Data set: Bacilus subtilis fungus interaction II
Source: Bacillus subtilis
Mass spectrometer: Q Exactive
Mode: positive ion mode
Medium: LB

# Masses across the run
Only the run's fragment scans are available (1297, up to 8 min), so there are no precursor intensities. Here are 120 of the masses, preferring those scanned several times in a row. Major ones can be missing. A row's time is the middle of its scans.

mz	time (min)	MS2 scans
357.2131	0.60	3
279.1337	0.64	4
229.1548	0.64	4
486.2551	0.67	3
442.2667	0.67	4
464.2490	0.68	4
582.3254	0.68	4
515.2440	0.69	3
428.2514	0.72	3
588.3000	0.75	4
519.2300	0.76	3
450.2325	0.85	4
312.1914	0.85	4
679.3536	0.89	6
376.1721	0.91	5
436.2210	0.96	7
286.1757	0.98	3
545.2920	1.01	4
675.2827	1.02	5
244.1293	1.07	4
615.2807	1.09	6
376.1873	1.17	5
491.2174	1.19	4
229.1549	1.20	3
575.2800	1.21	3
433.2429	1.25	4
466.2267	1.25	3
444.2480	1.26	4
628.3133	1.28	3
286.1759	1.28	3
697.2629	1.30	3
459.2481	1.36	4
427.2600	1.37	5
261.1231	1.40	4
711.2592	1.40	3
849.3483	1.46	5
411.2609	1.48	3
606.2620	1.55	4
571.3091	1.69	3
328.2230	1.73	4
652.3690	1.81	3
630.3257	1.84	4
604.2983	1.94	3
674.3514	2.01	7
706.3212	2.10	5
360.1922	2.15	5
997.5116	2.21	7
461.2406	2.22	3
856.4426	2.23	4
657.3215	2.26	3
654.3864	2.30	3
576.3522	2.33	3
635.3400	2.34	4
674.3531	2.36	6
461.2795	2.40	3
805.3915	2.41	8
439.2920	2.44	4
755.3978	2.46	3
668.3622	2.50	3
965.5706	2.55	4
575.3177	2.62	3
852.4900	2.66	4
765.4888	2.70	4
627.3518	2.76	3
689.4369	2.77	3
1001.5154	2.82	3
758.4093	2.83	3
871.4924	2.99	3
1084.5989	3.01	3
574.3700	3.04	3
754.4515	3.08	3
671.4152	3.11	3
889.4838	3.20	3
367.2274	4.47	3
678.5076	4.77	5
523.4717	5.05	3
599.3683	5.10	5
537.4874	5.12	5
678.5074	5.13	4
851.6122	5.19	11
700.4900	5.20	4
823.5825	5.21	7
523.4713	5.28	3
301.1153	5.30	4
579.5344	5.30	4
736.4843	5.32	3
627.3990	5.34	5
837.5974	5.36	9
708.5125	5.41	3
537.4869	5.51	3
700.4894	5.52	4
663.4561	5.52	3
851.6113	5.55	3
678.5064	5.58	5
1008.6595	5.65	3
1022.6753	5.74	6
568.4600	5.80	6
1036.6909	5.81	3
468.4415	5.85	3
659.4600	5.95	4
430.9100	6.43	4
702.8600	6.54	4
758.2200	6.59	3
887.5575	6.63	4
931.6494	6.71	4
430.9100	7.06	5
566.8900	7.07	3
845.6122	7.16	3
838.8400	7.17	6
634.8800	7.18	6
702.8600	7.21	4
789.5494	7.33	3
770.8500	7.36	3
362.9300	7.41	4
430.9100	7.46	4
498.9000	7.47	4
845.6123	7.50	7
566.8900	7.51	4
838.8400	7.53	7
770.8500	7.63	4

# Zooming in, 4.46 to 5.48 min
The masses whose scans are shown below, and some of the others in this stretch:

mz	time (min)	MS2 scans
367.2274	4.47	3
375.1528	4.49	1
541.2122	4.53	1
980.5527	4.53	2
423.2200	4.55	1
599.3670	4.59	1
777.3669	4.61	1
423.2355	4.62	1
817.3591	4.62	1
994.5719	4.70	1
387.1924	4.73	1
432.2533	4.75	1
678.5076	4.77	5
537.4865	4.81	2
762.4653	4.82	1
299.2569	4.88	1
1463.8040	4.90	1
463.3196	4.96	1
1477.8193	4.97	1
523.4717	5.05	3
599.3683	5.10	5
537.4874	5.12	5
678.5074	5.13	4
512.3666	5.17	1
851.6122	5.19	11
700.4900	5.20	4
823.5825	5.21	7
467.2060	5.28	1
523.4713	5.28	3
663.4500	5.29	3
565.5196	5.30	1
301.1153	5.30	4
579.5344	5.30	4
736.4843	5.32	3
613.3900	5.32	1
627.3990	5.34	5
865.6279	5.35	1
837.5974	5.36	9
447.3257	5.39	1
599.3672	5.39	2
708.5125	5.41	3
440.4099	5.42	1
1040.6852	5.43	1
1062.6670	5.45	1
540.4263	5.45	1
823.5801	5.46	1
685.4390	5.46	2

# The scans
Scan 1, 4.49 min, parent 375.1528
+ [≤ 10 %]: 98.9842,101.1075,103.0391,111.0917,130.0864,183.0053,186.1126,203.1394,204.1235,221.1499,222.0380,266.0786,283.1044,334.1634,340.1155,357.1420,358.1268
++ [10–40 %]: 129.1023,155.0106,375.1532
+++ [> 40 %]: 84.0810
Candidate ion formulas, none certain: C17H24N2NaO6+, score 0.64. If right, neutral C17H24N2O6, [M+Na]+. Under C17H24N2NaO6+: fragment formulas: 358.1268 C17H21NNaO6+, 357.1420 C17H22N2NaO5+, 283.1044 C14H16N2NaO3+, 186.1126 C9H16NO3+, 129.1023 C6H13N2O+, 111.0917 C6H11N2+, 103.0391 C4H7O3+, 101.1075 C5H13N2+, 84.0810 C5H10N+.

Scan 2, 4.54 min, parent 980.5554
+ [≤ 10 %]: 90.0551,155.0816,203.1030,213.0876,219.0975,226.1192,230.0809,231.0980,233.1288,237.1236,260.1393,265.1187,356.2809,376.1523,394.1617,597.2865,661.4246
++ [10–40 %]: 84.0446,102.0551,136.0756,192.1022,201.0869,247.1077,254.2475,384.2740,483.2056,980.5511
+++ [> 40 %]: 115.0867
Best ion formula, uncertain: C47H78N7O15+. Estimated probability 0.58.
Peak assignments: 84.0446 C4H6NO+; 102.0551 C4H8NO2+; 115.0867 C5H11N2O+; 136.0756 C8H10NO+; 192.1022 C11H14NO2+; 201.0869 C8H13N2O4+; 203.1030 C8H15N2O4+; 219.0975 C8H15N2O5+; 226.1192 C10H16N3O3+; 230.0809 C13H12NO3+; 231.0980 C9H15N2O5+; 233.1288 C13H17N2O2+; 237.1236 C12H17N2O3+; 247.1077 C13H15N2O3+; 254.2475 C16H32NO+; 260.1393 C14H18N3O2+; 265.1187 C13H17N2O4+; 384.2740 C21H38NO5+; 980.5511 C47H78N7O15+ (precursor)

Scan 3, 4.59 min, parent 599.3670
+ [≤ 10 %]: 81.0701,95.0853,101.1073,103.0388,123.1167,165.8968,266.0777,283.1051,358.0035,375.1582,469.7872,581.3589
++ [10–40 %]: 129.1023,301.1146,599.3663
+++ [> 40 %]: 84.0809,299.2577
Candidate ion formulas, none certain: C29H51N4O9+, score 0.10; C34H51N2O7+, score 0.09. By mass alone: 129.1023 C6H13N2O+, 84.0809 C5H10N+. Possible markers: 84.0809 (lysine or pipecolate immonium).

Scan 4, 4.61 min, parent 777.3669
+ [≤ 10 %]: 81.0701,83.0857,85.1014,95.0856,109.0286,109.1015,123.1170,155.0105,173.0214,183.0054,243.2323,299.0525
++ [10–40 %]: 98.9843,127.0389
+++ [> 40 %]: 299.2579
By mass alone: 127.0389 C6H7O3+, 109.1015 C8H13+, 109.0286 C6H5O2+, 95.0856 C7H11+, 81.0701 C6H9+.

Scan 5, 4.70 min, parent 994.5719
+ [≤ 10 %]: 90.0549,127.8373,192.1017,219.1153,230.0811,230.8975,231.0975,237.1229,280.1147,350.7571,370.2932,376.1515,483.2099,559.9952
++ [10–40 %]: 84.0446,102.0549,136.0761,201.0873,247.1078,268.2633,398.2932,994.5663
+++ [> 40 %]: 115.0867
By mass alone: 136.0761 C8H10NO+, 115.0867 C5H11N2O+, 102.0549 C4H8NO2+, 90.0549 C3H8NO2+, 84.0446 C4H6NO+. Possible markers: 136.0761 (tyrosine immonium), 84.0446 (glutamate or glutamine fragment).

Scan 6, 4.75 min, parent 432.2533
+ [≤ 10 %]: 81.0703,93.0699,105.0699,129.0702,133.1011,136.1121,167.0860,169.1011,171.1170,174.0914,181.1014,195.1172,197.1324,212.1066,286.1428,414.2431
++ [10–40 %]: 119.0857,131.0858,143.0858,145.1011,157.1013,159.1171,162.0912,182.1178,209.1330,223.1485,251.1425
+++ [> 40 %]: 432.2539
Ion formula C28H34NO3+; adduct and structure open. Estimated probability 0.96.
Peak assignments: 81.0703 C6H9+; 93.0699 C7H9+; 105.0699 C8H9+; 119.0857 C9H11+; 129.0702 C10H9+; 131.0858 C10H11+; 133.1011 C10H13+; 136.1121 C9H14N+; 143.0858 C11H11+; 145.1011 C11H13+; 157.1013 C12H13+; 159.1171 C12H15+; 162.0912 C10H12NO+; 167.0860 C13H11+; 169.1011 C13H13+; 171.1170 C13H15+; 174.0914 C11H12NO+; 181.1014 C14H13+; 182.1178 C10H16NO2+; 195.1172 C15H15+; 197.1324 C15H17+; 209.1330 C16H17+; 212.1066 C14H14NO+; 223.1485 C17H19+; 251.1425 C18H19O+; 286.1428 C17H20NO3+; 414.2431 C28H32NO2+; 432.2539 C28H34NO3+ (precursor)

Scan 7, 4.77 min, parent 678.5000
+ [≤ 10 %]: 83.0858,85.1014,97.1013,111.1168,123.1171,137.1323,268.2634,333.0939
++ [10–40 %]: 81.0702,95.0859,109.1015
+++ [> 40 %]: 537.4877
Candidate ion formulas, none certain: C36H72NO8S+, score 0.18. By mass alone: 123.1171 C9H15+, 111.1168 C8H15+, 109.1015 C8H13+, 97.1013 C7H13+, 95.0859 C7H11+, 83.0858 C6H11+, 81.0702 C6H9+.

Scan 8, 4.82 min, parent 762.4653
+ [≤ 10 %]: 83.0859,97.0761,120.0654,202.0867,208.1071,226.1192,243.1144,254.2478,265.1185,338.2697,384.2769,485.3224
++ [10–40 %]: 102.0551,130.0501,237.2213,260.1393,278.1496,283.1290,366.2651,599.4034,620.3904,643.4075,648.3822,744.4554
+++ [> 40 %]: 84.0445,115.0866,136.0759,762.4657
Ion C39H64N5O10+, likely [M+H]+ of C39H63N5O10; structure open. Estimated probability 0.76.
Peak assignments: 84.0445 C4H6NO+; 97.0761 C5H9N2+; 102.0551 C4H8NO2+; 115.0866 C5H11N2O+; 130.0501 C5H8NO3+; 136.0759 C8H10NO+; 202.0867 C12H12NO2+; 226.1192 C10H16N3O3+; 237.2213 C16H29O+; 254.2478 C16H32NO+; 260.1393 C14H18N3O2+; 265.1185 C13H17N2O4+; 278.1496 C14H20N3O3+; 283.1290 C13H19N2O5+; 338.2697 C20H36NO3+; 384.2769 C22H34N5O+; 485.3224 C25H45N2O7+; 620.3904 C33H54N3O8+; 643.4075 C35H55N4O7+; 744.4554 C39H62N5O9+; 762.4657 C39H64N5O10+ (precursor)

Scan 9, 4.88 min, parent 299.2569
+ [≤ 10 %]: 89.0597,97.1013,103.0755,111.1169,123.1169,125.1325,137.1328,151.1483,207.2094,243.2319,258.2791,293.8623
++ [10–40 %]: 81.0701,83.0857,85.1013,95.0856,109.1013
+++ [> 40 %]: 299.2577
Tentatively the lipid MG 15:0 (C18H36O4, [M+H-H2O]+). Estimated probability 0.63.
Peak assignments: 81.0701 C6H9+; 83.0857 C6H11+; 85.1013 C6H13+; 95.0856 C7H11+; 97.1013 C7H13+; 103.0755 C5H11O2+; 109.1013 C8H13+; 111.1169 C8H15+; 123.1169 C9H15+; 125.1325 C9H17+; 137.1328 C10H17+; 151.1483 C11H19+; 243.2319 C15H31O2+; 299.2577 C18H35O3+ (precursor)

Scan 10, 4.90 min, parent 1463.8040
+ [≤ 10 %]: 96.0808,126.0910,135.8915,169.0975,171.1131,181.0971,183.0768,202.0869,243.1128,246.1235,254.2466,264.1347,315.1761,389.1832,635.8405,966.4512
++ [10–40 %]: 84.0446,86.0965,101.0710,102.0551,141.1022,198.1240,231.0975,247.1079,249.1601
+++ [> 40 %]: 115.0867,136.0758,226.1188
[M+H]+ of C72H110N12O20; a weak lead is CCCCCCCCCCCC(C)CC(O)C(=O)NC(CCC(=O)O)C(=O)NC(CCCN)C(=O)NC1Cc2ccc(cc2)OC(=O)C(C(C)CC)NC(=O)C(Cc2ccc(O)cc2)NC(=O)C(CCC(N)=O)NC(=O)C2CCCN2C(=O)C(C)NC(=O)C(CCC(=O)O)NC(=O)C(C(C)O)NC1=O or something close to it. Estimated probability 0.52.
Peak assignments: 84.0446 C4H6NO+; 86.0965 C5H12N+; 96.0808 C6H10N+; 101.0710 C4H9N2O+; 102.0551 C4H8NO2+; 115.0867 C5H11N2O+; 136.0758 C8H10NO+; 141.1022 C7H13N2O+; 181.0971 C9H13N2O2+; 198.1240 C9H16N3O2+; 202.0869 C12H12NO2+; 226.1188 C10H16N3O3+; 231.0975 C9H15N2O5+; 243.1128 C14H15N2O2+; 247.1079 C13H15N2O3+; 249.1601 C14H21N2O2+; 264.1347 C13H18N3O3+

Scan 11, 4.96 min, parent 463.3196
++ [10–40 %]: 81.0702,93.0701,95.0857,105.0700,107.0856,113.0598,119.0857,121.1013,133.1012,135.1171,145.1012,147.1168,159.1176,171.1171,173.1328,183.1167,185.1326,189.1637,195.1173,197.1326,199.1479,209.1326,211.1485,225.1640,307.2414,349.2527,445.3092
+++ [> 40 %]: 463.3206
Best ion formula, uncertain: C31H43O3+. Estimated probability 0.81.
Peak assignments: 81.0702 C6H9+; 93.0701 C7H9+; 95.0857 C7H11+; 105.0700 C8H9+; 107.0856 C8H11+; 113.0598 C6H9O2+; 119.0857 C9H11+; 121.1013 C9H13+; 133.1012 C10H13+; 135.1171 C10H15+; 145.1012 C11H13+; 147.1168 C11H15+; 159.1176 C12H15+; 171.1171 C13H15+; 173.1328 C13H17+; 183.1167 C14H15+; 185.1326 C14H17+; 189.1637 C14H21+; 195.1173 C15H15+; 197.1326 C15H17+; 199.1479 C15H19+; 209.1326 C16H17+; 211.1485 C16H19+; 225.1640 C17H21+; 307.2414 C23H31+; 349.2527 C25H33O+; 445.3092 C31H41O2+; 463.3206 C31H43O3+ (precursor)

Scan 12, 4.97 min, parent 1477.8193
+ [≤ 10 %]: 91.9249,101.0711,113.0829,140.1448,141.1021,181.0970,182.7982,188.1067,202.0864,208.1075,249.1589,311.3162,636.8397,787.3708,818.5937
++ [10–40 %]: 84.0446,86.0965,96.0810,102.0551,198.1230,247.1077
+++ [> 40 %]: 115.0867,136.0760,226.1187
Ion C73H113N12O20+, likely [M+H]+ of C73H112N12O20; structure open. Estimated probability 0.98.
Peak assignments: 84.0446 C4H6NO+; 86.0965 C5H12N+; 96.0810 C6H10N+; 101.0711 C4H9N2O+; 102.0551 C4H8NO2+; 113.0829 C4H9N4+; 115.0867 C5H11N2O+; 136.0760 C8H10NO+; 141.1021 C7H13N2O+; 181.0970 C9H13N2O2+; 188.1067 C12H14NO+; 198.1230 C9H16N3O2+; 202.0864 C12H12NO2+; 208.1075 C10H14N3O2+; 226.1187 C10H16N3O3+; 247.1077 C13H15N2O3+; 311.3162 C18H39N4+

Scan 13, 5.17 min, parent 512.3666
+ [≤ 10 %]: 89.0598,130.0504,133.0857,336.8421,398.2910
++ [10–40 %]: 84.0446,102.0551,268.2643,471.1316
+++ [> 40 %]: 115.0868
Ion C27H50N3O6+, likely [M+H]+ of C27H49N3O6; structure open. Estimated probability 0.91.
Structure candidates for C27H49N3O6 [M+H]+, most likely first: 6% CCCCCCCCCCCCCCC(O)CC(=O)NC(CCC(=O)O)C(=O)N1CCCC1C(N)=O (in silico); 4% CCCCCCCCCCCCCCC(O)CC(=O)NC(CCC(=O)O)C(=O)NC1CCCNC1=O (in silico); 90% something else
Peak assignments: 84.0446 C4H6NO+; 102.0551 C4H8NO2+; 115.0868 C5H11N2O+; 268.2643 C17H34NO+; 398.2910 C22H40NO5+

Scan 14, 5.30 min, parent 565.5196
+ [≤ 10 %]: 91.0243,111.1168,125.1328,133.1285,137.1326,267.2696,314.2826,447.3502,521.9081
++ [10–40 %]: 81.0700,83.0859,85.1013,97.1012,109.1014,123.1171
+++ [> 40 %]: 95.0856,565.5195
Ion formula C36H69O4+; adduct and structure open. Estimated probability 1.00.
Peak assignments: 81.0700 C6H9+; 83.0859 C6H11+; 85.1013 C6H13+; 95.0856 C7H11+; 97.1012 C7H13+; 109.1014 C8H13+; 111.1168 C8H15+; 123.1171 C9H15+; 125.1328 C9H17+; 137.1326 C10H17+; 267.2696 C18H35O+; 565.5195 C36H69O4+ (precursor)

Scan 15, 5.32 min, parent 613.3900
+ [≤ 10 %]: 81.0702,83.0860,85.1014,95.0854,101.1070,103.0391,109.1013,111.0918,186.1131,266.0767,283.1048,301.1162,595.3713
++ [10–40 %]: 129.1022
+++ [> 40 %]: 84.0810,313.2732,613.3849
By mass alone: 129.1022 C6H13N2O+, 103.0391 C4H7O3+, 84.0810 C5H10N+. Possible markers: 84.0810 (lysine or pipecolate immonium).

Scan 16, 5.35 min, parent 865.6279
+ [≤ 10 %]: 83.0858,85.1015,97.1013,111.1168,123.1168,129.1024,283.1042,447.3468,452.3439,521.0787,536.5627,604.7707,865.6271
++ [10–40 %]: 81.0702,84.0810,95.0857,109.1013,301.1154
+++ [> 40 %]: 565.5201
By mass alone: 111.1168 C8H15+, 109.1013 C8H13+, 97.1013 C7H13+, 95.0857 C7H11+, 85.1015 C6H13+, 84.0810 C5H10N+, 83.0858 C6H11+, 81.0702 C6H9+. Possible markers: 84.0810 (lysine or pipecolate immonium).

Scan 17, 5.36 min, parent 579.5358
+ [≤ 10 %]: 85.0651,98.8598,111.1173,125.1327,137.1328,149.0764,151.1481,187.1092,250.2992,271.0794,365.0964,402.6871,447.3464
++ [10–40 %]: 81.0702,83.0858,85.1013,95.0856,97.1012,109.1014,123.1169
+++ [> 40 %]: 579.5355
Ion C37H71O4+, likely [M+H-H2O]+ of C37H72O5; structure open. Estimated probability 0.85.
Peak assignments: 81.0702 C6H9+; 83.0858 C6H11+; 85.0651 C5H9O+; 85.1013 C6H13+; 95.0856 C7H11+; 97.1012 C7H13+; 109.1014 C8H13+; 111.1173 C8H15+; 123.1169 C9H15+; 125.1327 C9H17+; 137.1328 C10H17+; 151.1481 C11H19+; 579.5355 C37H71O4+ (precursor)

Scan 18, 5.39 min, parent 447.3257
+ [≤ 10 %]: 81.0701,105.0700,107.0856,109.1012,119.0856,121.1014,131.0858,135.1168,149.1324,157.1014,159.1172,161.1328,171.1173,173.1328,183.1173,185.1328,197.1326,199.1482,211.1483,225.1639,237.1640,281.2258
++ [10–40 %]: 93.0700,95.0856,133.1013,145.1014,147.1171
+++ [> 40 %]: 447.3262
Level 4: C31H43O2+.
Peak assignments: 81.0701 C6H9+; 93.0700 C7H9+; 95.0856 C7H11+; 105.0700 C8H9+; 107.0856 C8H11+; 109.1012 C8H13+; 119.0856 C9H11+; 121.1014 C9H13+; 131.0858 C10H11+; 133.1013 C10H13+; 135.1168 C10H15+; 145.1014 C11H13+; 147.1171 C11H15+; 149.1324 C11H17+; 157.1014 C12H13+; 159.1172 C12H15+; 161.1328 C12H17+; 171.1173 C13H15+; 173.1328 C13H17+; 183.1173 C14H15+; 185.1328 C14H17+; 197.1326 C15H17+; 199.1482 C15H19+; 211.1483 C16H19+; 225.1639 C17H21+; 237.1640 C18H21+; 281.2258 C21H29+; 447.3262 C31H43O2+ (precursor)

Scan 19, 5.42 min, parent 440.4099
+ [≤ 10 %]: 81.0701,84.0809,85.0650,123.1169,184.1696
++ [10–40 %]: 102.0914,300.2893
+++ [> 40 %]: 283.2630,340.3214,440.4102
Ion C27H54NO3+, likely [M+H]+ of C27H53NO3; structure open. Estimated probability 0.98. Class: Fatty Acyls.
Structure candidates for C27H53NO3 [M+H]+, most likely first: 20% CCCCCCCCCCCCCCCC(=O)OCCN1C(C)(C)CC(O)CC1(C)C (in silico); 80% something else
Peak assignments: 81.0701 C6H9+; 84.0809 C5H10N+; 85.0650 C5H9O+; 102.0914 C5H12NO+; 123.1169 C9H15+; 283.2630 C18H35O2+; 300.2893 C18H38NO2+; 340.3214 C21H42NO2+; 440.4102 C27H54NO3+ (precursor)

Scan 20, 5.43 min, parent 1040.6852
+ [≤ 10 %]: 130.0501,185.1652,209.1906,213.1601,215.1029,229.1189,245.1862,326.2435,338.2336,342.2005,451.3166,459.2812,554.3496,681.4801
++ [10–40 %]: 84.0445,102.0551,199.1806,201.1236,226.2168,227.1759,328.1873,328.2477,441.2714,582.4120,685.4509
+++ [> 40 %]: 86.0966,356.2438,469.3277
Ion C52H94N7O14+, likely [M+H]+ of C52H93N7O14; structure open. Estimated probability 0.90.
Structure candidates for C52H93N7O14 [M+H]+, most likely first: 14% CC(C)CCCCCCCCC(O)CC(=O)NC(CCC(=O)O)C(=O)NC(CC(C)C)C(=O)NC(CC(C)C)C(=O)NC(C(=O)NC(CC(=O)O)C(=O)NC(CC(C)C)C(=O)NC(CC(C)C)C(=O)O)C(C)C; 8% Gageostatin A, CCC(C)CCCCCCCC(O)CC(=O)NC(CCC(=O)O)C(=O)NC(CC(C)C)C(=O)NC(CC(C)C)C(=O)NC(C(=O)NC(CC(=O)O)C(=O)NC(CC(C)C)C(=O)NC(CC(C)C)C(=O)O)C(C)C; 7% CCCCCCCCCCCC(O)CC(=O)NC(CCC(=O)O)C(=O)NC(CC(C)C)C(=O)NC(CC(C)C)C(=O)NC(C(=O)NC(CC(=O)O)C(=O)NC(CC(C)C)C(=O)NC(CC(C)C)C(=O)O)C(C)C; 71% something else
Peak assignments: 84.0445 C4H6NO+; 86.0966 C5H12N+; 102.0551 C4H8NO2+; 130.0501 C5H8NO3+; 185.1652 C10H21N2O+; 199.1806 C11H23N2O+; 201.1236 C9H17N2O3+; 209.1906 C14H25O+; 213.1601 C11H21N2O2+; 215.1029 C9H15N2O4+; 226.2168 C14H28NO+; 227.1759 C12H23N2O2+; 245.1862 C12H25N2O3+; 326.2435 C17H32N3O3+; 328.2477 C18H34NO4+

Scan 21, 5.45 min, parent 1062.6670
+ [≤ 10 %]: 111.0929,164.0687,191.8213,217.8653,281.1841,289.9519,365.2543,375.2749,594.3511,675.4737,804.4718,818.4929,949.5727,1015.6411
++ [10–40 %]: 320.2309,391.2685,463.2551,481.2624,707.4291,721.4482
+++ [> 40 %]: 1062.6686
Elutes with scan 20, and the two masses fit one molecule, C52H93N7O14, as [M+H]+ there and [M+Na]+ here. The ion is then C52H93N7NaO14+.
Peak assignments: 281.1841 C13H26N2NaO3+; 1062.6686 C52H93N7NaO14+ (precursor)

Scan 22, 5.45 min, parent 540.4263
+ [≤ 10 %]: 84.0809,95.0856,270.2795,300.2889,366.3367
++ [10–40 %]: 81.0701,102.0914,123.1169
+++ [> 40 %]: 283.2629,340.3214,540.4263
Ion formula C31H58NO6+; adduct and structure open. Estimated probability 0.99. Class: Fatty Acyls.
Peak assignments: 81.0701 C6H9+; 84.0809 C5H10N+; 102.0914 C5H12NO+; 123.1169 C9H15+; 283.2629 C18H35O2+; 340.3214 C21H42NO2+; 366.3367 C23H44NO2+; 540.4263 C31H58NO6+ (precursor)

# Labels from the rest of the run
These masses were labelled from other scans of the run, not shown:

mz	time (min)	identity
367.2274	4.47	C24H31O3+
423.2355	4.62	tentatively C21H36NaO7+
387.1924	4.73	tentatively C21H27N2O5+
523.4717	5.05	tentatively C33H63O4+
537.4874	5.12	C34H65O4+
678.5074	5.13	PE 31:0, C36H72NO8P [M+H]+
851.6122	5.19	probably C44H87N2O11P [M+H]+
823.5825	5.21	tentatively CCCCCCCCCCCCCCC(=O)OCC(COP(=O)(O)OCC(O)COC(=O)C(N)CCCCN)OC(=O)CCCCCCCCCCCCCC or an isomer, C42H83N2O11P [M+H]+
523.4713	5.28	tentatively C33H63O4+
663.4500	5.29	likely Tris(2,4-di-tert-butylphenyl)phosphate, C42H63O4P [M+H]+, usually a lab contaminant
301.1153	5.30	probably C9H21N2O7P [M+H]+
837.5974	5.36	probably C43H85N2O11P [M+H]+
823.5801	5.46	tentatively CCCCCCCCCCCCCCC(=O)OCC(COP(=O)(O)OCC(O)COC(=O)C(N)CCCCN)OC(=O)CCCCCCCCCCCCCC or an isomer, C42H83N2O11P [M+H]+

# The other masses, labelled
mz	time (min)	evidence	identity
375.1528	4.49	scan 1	no label
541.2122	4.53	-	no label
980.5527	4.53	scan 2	tentatively C47H78N7O15+
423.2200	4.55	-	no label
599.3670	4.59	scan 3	no label
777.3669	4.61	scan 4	no label
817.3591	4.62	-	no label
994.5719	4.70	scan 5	no label
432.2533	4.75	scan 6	C28H34NO3+
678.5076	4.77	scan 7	no label
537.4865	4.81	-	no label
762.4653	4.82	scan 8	probably C39H63N5O10 [M+H]+
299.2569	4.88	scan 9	tentatively MG 15:0, C18H36O4 [M+H-H2O]+
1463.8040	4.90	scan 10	tentatively CCCCCCCCCCCC(C)CC(O)C(=O)NC(CCC(=O)O)C(=O)NC(CCCN)C(=O)NC1Cc2ccc(cc2)OC(=O)C(C(C)CC)NC(=O)C(Cc2ccc(O)cc2)NC(=O)C(CCC(N)=O)NC(=O)C2CCCN2C(=O)C(C)NC(=O)C(CCC(=O)O)NC(=O)C(C(C)O)NC1=O or an isomer, C72H110N12O20 [M+H]+
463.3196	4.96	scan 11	tentatively C31H43O3+
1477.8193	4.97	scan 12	probably C73H112N12O20 [M+H]+
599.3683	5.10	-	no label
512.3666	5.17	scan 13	probably C27H49N3O6 [M+H]+
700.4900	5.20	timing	probably [M+Na]+ of the molecule that gives 678.5074 (PE 31:0)
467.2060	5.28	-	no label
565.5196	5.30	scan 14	C36H69O4+
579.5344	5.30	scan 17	probably C37H72O5 [M+H-H2O]+
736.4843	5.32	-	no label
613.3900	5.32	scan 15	no label
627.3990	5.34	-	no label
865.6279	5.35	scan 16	no label
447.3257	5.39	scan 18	C31H43O2+
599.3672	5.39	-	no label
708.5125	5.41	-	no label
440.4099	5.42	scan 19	probably C27H53NO3 [M+H]+
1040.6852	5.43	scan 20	probably C52H93N7O14 [M+H]+
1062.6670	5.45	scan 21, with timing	probably [M+Na]+ of the molecule that gives 1040.6852 (C52H93N7O14)
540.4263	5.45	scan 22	C31H58NO6+
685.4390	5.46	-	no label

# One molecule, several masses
- At 5.13 min, 2 masses probably come from one molecule, PE 31:0 (C36H72NO8P): 678.5074 [M+H]+ and 700.4900 [M+Na]+.
- At 5.43 min, 2 masses probably come from one molecule, C52H93N7O14: 1040.6852 [M+H]+ and 1062.6670 [M+Na]+.